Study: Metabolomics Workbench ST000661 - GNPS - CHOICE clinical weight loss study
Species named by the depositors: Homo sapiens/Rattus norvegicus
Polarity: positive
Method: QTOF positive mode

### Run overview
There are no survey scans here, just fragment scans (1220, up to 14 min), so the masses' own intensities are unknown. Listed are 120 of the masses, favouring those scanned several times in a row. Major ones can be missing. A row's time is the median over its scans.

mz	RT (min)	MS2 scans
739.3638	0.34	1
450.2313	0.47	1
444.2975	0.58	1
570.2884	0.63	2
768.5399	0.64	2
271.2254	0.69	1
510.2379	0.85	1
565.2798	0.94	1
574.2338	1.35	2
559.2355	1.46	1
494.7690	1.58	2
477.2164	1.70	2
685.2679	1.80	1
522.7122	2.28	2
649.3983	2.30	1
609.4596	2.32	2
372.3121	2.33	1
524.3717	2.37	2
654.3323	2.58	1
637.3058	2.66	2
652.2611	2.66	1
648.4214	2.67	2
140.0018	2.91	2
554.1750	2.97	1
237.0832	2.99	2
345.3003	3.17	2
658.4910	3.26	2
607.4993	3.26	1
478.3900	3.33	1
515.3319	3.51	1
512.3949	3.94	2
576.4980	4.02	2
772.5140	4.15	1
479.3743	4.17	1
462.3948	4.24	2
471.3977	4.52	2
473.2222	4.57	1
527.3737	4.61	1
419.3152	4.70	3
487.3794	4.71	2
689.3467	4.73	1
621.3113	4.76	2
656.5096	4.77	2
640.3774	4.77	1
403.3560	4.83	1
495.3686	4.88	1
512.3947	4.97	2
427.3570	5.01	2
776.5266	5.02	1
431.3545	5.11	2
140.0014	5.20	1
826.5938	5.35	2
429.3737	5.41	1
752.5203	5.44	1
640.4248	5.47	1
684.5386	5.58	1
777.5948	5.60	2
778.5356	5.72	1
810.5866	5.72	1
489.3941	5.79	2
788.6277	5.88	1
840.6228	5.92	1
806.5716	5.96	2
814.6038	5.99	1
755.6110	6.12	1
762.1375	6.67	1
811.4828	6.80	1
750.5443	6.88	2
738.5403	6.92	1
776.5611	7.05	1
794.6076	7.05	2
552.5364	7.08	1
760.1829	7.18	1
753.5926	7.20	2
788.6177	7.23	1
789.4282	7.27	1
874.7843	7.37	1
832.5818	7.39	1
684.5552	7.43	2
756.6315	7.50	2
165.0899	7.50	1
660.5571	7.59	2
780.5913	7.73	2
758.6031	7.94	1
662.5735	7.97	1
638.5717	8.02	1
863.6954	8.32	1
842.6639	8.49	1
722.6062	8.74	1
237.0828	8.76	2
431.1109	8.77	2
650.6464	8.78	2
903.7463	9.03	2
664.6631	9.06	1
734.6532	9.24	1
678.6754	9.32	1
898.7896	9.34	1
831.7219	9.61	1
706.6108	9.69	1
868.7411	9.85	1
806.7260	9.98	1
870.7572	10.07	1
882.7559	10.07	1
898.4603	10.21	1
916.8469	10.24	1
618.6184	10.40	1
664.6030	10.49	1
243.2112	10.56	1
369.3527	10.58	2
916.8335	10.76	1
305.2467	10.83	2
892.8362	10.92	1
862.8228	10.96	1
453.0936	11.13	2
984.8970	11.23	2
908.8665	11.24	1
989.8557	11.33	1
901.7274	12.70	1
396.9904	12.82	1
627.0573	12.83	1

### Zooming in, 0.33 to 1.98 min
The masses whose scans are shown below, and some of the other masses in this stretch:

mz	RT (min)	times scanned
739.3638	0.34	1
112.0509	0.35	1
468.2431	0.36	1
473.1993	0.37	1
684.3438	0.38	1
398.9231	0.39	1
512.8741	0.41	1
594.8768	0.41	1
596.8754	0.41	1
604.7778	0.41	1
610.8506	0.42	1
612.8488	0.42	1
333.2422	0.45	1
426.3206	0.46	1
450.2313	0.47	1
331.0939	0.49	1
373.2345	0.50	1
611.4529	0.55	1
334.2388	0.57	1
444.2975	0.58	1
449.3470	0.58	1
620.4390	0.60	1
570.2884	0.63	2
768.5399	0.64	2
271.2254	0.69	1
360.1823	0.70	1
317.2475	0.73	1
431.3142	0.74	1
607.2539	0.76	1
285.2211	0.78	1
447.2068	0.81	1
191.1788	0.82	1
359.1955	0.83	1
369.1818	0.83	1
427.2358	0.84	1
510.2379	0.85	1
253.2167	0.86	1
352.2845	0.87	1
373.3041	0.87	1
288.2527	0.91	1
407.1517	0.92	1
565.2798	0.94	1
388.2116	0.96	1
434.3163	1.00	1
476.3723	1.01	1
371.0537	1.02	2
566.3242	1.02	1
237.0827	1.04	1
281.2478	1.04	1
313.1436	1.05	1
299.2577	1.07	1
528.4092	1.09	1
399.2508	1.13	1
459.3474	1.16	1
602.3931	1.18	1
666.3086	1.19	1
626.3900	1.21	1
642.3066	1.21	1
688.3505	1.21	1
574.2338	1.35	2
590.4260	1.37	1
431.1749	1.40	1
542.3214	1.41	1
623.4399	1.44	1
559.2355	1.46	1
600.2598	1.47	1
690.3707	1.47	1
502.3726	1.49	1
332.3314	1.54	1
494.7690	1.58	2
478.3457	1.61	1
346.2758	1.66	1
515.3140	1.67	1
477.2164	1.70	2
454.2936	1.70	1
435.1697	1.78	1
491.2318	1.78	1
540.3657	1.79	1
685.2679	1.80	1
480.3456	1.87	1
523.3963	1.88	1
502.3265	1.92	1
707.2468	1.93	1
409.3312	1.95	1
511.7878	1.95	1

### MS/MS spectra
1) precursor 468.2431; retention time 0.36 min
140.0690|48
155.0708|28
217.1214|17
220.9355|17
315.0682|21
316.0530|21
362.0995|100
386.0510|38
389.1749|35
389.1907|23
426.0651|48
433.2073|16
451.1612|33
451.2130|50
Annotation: Best ion formula, uncertain: C20H38NO11+. A better scan would help confirm this.

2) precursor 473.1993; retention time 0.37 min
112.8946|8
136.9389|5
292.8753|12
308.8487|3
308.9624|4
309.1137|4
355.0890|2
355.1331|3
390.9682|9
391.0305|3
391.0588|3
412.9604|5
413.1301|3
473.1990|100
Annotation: Best ion formula, uncertain: C20H34NaO11+. Another ion of the same compound would help confirm this.

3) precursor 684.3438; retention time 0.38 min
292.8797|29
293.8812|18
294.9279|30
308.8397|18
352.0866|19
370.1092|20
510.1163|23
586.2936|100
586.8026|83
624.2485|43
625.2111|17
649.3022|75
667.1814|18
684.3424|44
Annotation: Ion formula C30H54NO16+; adduct and structure open. A better scan would help confirm this.

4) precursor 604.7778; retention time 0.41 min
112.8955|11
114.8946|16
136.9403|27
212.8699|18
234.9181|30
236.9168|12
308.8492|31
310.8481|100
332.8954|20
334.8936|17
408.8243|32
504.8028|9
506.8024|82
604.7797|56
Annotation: Reads as inorganic or metal-containing ion.

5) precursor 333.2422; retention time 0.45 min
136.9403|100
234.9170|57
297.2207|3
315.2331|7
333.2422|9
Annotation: Best ion formula, uncertain: C21H33O3+. Some main peaks are unassigned, so the spectrum may be mixed.

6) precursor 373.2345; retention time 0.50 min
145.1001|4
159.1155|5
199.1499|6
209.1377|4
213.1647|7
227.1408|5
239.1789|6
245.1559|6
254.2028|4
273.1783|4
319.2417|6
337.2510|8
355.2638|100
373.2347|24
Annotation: Ion formula C21H34NaO4+; adduct and structure open. Another ion of the same compound would help confirm this.

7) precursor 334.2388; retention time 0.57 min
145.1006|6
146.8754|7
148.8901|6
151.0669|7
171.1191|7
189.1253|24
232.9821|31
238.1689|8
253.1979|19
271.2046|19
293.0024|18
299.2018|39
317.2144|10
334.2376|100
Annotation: Best ion formula, uncertain: C20H32NO3+. Another ion of the same compound would help confirm this.

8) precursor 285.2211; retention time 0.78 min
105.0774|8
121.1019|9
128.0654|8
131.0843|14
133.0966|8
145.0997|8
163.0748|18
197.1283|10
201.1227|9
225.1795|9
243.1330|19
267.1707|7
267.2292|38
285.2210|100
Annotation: Ion formula C20H29O+; adduct and structure open. A better scan would help confirm this.

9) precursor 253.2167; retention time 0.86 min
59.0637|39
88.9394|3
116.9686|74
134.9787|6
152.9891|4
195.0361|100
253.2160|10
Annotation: Best ion formula, uncertain: C16H29O2+. Another ion of the same compound would help confirm this. Some main peaks are unassigned, so the spectrum may be mixed.

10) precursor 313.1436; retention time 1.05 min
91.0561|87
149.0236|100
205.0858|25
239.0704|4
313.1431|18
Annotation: [M+H]+ of C19H20O4; probably Benzyl butyl phthalate, CCCCOC(=O)c1ccccc1C(=O)OCc1ccccc1 or a near isomer. Likely class: Benzene and substituted derivatives.
Assigned peaks: 313.1431 precursor | 205.0858 C12H13O3+ | 149.0236 C8H5O3+

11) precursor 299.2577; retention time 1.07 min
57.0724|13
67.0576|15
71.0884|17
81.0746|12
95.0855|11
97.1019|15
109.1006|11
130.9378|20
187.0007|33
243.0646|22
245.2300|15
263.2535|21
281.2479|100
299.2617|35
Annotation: Ion formula C18H35O3+; adduct and structure open. A better scan would help confirm this.

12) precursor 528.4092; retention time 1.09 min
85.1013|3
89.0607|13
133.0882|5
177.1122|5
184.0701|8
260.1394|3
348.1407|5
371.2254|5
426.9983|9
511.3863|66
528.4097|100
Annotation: Likely formula C26H54O9 ([M+NH4]+, ion C26H58NO9+). Likely class: Organooxygen compounds.
Ranked candidates for C26H54O9 [M+NH4]+: CCCCCCCCCCOCCOCCOCCOCCOCCOCCOCCOCCO 0.49 | CC(C)CCCCCCCOCCOCCOCCOCCOCCOCCOCCOCCO 0.05 | not listed 0.46
Assigned peaks: 528.4097 precursor | 511.3863 C26H55O9+ (loss of NH3) | 177.1122 C8H17O4+ | 89.0607 C4H9O2+

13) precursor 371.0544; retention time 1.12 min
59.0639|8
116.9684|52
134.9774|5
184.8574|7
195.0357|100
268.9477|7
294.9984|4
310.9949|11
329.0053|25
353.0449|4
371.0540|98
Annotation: Reads as metal adduct ion.

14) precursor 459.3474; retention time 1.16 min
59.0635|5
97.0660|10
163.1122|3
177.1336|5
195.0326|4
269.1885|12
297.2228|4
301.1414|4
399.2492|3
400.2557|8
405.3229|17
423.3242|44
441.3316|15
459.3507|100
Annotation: Ion formula C29H47O4+; adduct and structure open.

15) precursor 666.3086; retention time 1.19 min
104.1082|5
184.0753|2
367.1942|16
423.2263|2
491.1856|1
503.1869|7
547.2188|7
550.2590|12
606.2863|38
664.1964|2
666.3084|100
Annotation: Ranked ion formulas (unconfirmed): C40H44NO8+, score 0.31. Mass differences fit C2H4O2 to 606.2863. Low-mass fragments fit 104.1082 C5H14NO+.

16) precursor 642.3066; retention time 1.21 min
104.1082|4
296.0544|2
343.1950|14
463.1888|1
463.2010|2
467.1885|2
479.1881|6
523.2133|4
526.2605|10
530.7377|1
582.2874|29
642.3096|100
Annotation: Ranked ion formulas (unconfirmed): C38H44NO8+, score 0.28. Mass differences fit C2H4O2 to 582.2874.

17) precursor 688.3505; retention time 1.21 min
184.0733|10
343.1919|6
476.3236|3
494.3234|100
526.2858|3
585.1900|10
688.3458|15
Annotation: Ranked ion formulas (unconfirmed): C40H50NO9+, score 0.17.

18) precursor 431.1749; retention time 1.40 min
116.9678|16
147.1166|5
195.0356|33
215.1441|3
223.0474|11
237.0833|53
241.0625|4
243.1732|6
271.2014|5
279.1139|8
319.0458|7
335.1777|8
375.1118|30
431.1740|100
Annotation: Mass differences fit C4H8 to 375.1118. Low-mass fragments fit 147.1166 C11H15+.

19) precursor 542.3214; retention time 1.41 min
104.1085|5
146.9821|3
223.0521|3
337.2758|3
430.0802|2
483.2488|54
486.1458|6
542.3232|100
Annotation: Likely formula C26H50NO7P ([M+Na]+, ion C26H50NNaO7P+). Likely class: Glycerophospholipids.
Assigned peaks: 542.3232 precursor | 483.2488 C23H41NaO7P+ (loss of C3H9N) | 337.2758 C21H37O3+ | 146.9821 C2H5NaO4P+

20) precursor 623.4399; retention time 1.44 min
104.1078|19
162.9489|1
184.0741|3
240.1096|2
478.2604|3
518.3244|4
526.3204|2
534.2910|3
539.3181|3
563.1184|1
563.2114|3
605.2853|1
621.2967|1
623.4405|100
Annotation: A weak lead: PC 23:1, C31H60NO8P, [M+NH4]+.
Assigned peaks: 623.4405 precursor | 184.0741 C5H15NO4P+ | 104.1078 C5H14NO+

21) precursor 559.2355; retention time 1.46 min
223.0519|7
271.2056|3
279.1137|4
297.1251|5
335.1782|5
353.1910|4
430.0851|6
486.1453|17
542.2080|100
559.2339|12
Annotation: Ranked ion formulas (unconfirmed): C34H31N4O4+, score 0.54. If C34H31N4O4+: peaks explained: 542.2080 C34H28N3O4+, 486.1453 C30H20N3O4+, 297.1251 C17H17N2O3+, 279.1137 C17H15N2O2+, 223.0519 C13H7N2O2+. Mass differences fit NH3 to 542.2080.

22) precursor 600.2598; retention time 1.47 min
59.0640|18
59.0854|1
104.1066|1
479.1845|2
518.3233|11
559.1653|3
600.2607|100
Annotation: Low-mass fragments fit 104.1066 C5H14NO+, 59.0854 C4H11+.

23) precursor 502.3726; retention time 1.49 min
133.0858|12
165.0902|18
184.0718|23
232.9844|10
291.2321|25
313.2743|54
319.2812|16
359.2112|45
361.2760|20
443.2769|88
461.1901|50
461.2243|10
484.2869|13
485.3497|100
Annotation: [M+NH4]+ of C27H48O7; best candidate, uncertain: CCCCCCCCCc1ccc(OCCOCCOCCOCCOCCOCCO)cc1.

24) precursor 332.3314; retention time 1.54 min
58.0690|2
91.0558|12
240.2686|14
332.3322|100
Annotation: [M]+ of C23H42N; a weak lead is dodecyl-[(4-ethylphenyl)methyl]-dimethylazanium, CCCCCCCCCCCC[N+](C)(C)Cc1ccc(CC)cc1 or something close to it. Likely class: Benzene and substituted derivatives. A better scan would help confirm this.
Assigned peaks: 332.3322 precursor | 240.2686 C16H34N+ (loss of C7H8)

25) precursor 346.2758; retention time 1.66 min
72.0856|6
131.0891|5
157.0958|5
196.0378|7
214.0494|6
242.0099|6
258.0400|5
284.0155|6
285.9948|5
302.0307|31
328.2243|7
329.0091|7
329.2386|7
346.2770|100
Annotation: Unassigned.

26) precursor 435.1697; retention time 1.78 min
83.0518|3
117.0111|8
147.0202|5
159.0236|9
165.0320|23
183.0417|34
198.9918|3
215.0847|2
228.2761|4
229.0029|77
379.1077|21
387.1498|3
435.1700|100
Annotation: Likely formula C19H32O7P2 ([M+H]+, ion C19H33O7P2+).
Ranked candidates for C19H32O7P2 [M+H]+: CC(C)(C)c1ccc(OP2OCC(CO)(COP(O)O)CO2)c(C(C)(C)C)c1 (in silico) 0.18 | not listed 0.82
Assigned peaks: 435.1700 precursor | 379.1077 C15H25O7P2+ (loss of C4H8) | 229.0029 C5H11O6P2+ | 165.0320 C5H10O4P+ | 147.0202 C5H8O3P+

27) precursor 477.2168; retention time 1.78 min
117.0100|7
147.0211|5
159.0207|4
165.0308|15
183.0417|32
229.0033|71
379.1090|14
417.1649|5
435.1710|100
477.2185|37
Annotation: Best ion formula, uncertain: C22H39O7P2+. Likely class: Benzene and substituted derivatives.
Assigned peaks: 477.2185 precursor | 435.1710 C19H33O7P2+ (loss of C3H6) | 379.1090 C15H25O7P2+ (loss of C7H14) | 229.0033 C5H11O6P2+ | 165.0308 C5H10O4P+ | 147.0211 C5H8O3P+

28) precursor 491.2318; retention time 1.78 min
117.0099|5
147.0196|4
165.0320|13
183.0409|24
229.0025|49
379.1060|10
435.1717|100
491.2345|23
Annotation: Best ion formula, uncertain: C23H41O7P2+. Likely class: Benzene and substituted derivatives.
Assigned peaks: 491.2345 precursor | 435.1717 C19H33O7P2+ (loss of C4H8) | 379.1060 C15H25O7P2+ | 229.0025 C5H11O6P2+ | 165.0320 C5H10O4P+

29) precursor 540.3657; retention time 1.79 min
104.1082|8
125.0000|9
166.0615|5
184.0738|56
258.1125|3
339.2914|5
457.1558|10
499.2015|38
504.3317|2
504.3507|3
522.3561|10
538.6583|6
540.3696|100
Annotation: Best ion formula, uncertain: C26H55NO8P+. A better scan would help confirm this.
Ranked candidates for C26H54NO8P [M+H]+: CCCCCCCCCCCCCCCCCC(=O)OCC(COP(=O)([O-])OCC[N+](C)(C)C)OO 0.09 | CCCCCCCCCCCCCCCCCC(=O)C(C[N+](C)(C)C)OP(=O)([O-])OCC(CO)OO 0.03 | not listed 0.88
Assigned peaks: 540.3696 precursor | 522.3561 C26H53NO7P+ (loss of H2O) | 339.2914 C21H39O3+ | 184.0738 C5H15NO4P+ | 125.0000 C2H6O4P+

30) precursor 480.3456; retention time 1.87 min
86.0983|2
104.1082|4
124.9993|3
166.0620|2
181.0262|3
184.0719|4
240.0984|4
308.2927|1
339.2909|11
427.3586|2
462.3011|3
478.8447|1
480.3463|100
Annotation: Likely formula C24H50NO6P ([M+H]+, ion C24H51NO6P+). Likely class: Glycerophospholipids.
Assigned peaks: 480.3463 precursor | 339.2909 C21H39O3+ | 181.0262 C5H10O5P+ | 166.0620 C9H10O3+• | 124.9993 C2H6O4P+ | 104.1082 C5H14NO+

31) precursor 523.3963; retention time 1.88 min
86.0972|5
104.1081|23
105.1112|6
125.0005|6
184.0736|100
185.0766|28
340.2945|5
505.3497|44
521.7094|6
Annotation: Low-mass fragments fit 104.1081 C5H14NO+, 86.0972 C5H12N+. Commonly read as 104.1081 (choline), though other structures fit.

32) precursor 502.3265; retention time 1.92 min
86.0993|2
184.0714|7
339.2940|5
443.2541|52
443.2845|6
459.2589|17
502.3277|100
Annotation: Elutes with scan 30, and together they fit one molecule, C24H50NO6P, as [M+H]+ there and [M+Na]+ here. Likely the lipid LPC O-16:1 (C24H50NO6P, [M+Na]+). Another ion of the same compound would help confirm this.
Assigned peaks: 502.3277 precursor | 443.2541 C21H41NaO6P+ (loss of C3H9N)

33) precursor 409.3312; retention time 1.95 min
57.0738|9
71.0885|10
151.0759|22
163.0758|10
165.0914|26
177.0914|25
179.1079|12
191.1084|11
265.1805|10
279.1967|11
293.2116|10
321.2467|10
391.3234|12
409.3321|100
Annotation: Best ion formula, uncertain: C25H45O4+. A better scan would help confirm this.
Assigned peaks: 409.3321 precursor | 391.3234 C25H43O3+ (loss of H2O) | 293.2116 C18H29O3+ | 279.1967 C17H27O3+ | 265.1805 C16H25O3+ | 179.1079 C11H15O2+ | 177.0914 C11H13O2+ | 165.0914 C10H13O2+ | 163.0758 C10H11O2+ | 151.0759 C9H11O2+

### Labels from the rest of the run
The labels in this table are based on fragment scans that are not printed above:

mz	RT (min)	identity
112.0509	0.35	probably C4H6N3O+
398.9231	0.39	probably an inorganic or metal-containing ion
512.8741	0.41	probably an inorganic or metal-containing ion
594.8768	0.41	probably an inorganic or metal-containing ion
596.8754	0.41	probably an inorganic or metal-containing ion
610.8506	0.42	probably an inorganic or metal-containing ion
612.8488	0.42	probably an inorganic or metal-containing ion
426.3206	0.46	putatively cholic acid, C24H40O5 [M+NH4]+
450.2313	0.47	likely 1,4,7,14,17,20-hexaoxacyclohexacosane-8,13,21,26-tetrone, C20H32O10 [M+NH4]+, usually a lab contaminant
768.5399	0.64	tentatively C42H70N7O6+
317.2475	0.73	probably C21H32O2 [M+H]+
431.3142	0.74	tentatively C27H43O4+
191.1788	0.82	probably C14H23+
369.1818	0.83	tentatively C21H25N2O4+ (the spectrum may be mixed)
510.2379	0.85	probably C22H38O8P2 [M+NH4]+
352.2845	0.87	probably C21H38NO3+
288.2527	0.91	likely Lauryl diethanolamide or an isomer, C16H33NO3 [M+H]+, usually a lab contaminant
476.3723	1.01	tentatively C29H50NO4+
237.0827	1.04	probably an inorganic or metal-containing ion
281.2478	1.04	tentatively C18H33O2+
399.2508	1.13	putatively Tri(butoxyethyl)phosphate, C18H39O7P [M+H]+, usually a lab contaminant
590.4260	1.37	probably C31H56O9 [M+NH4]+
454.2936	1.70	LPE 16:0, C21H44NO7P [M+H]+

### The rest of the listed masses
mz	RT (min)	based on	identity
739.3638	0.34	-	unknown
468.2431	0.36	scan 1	tentatively C20H38NO11+
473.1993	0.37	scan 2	tentatively C20H34NaO11+
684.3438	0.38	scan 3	probably C30H54NO16+
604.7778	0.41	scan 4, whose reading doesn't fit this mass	unknown
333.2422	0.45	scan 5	tentatively C21H33O3+ (the spectrum may be mixed)
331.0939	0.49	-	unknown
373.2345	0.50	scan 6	probably C21H34NaO4+
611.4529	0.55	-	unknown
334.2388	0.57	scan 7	tentatively C20H32NO3+
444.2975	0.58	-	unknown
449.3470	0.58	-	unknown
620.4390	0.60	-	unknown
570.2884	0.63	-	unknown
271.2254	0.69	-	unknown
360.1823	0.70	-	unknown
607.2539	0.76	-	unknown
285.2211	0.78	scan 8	probably C20H29O+
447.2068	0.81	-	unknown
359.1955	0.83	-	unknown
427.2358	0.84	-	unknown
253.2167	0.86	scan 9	tentatively C16H29O2+ (the spectrum may be mixed)
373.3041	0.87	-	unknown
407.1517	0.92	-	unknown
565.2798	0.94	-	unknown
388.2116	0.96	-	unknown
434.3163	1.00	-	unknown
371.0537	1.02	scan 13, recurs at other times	probably a metal adduct ion (perhaps background, or a peak's tail)
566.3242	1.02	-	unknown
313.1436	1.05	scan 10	likely Benzyl butyl phthalate or an isomer, C19H20O4 [M+H]+, usually a lab contaminant
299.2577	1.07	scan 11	probably C18H35O3+
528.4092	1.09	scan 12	probably C26H54O9 [M+NH4]+
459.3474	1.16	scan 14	probably C29H47O4+
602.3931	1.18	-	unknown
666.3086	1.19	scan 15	unknown
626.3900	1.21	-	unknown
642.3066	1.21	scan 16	unknown
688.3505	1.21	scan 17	unknown
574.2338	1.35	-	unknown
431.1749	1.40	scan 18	unknown
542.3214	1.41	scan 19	probably C26H50NO7P [M+Na]+
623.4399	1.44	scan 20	tentatively PC 23:1, C31H60NO8P [M+NH4]+
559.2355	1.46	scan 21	unknown
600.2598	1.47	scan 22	unknown
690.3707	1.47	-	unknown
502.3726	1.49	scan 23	tentatively CCCCCCCCCc1ccc(OCCOCCOCCOCCOCCOCCO)cc1, C27H48O7 [M+NH4]+, usually a lab contaminant
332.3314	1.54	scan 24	tentatively dodecyl-[(4-ethylphenyl)methyl]-dimethylazanium or an isomer, C23H42N [M]+, usually a lab contaminant
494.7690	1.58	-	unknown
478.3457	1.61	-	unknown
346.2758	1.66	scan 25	unknown
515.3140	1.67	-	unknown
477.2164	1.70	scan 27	tentatively C22H39O7P2+
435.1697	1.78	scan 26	probably C19H32O7P2 [M+H]+
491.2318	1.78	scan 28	tentatively C23H41O7P2+
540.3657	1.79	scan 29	tentatively C26H55NO8P+
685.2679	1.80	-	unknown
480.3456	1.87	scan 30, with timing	probably [M+H]+ of the molecule that gives 502.3265 (likely LPC O-16:1)
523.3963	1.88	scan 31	unknown
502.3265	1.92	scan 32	likely LPC O-16:1, C24H50NO6P [M+Na]+
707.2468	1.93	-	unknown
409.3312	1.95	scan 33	tentatively C25H45O4+
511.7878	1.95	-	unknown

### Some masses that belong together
- At 1.92 min, 2 masses probably come from one molecule, likely LPC O-16:1 (C24H50NO6P): 502.3265 [M+Na]+ and 480.3456 [M+H]+.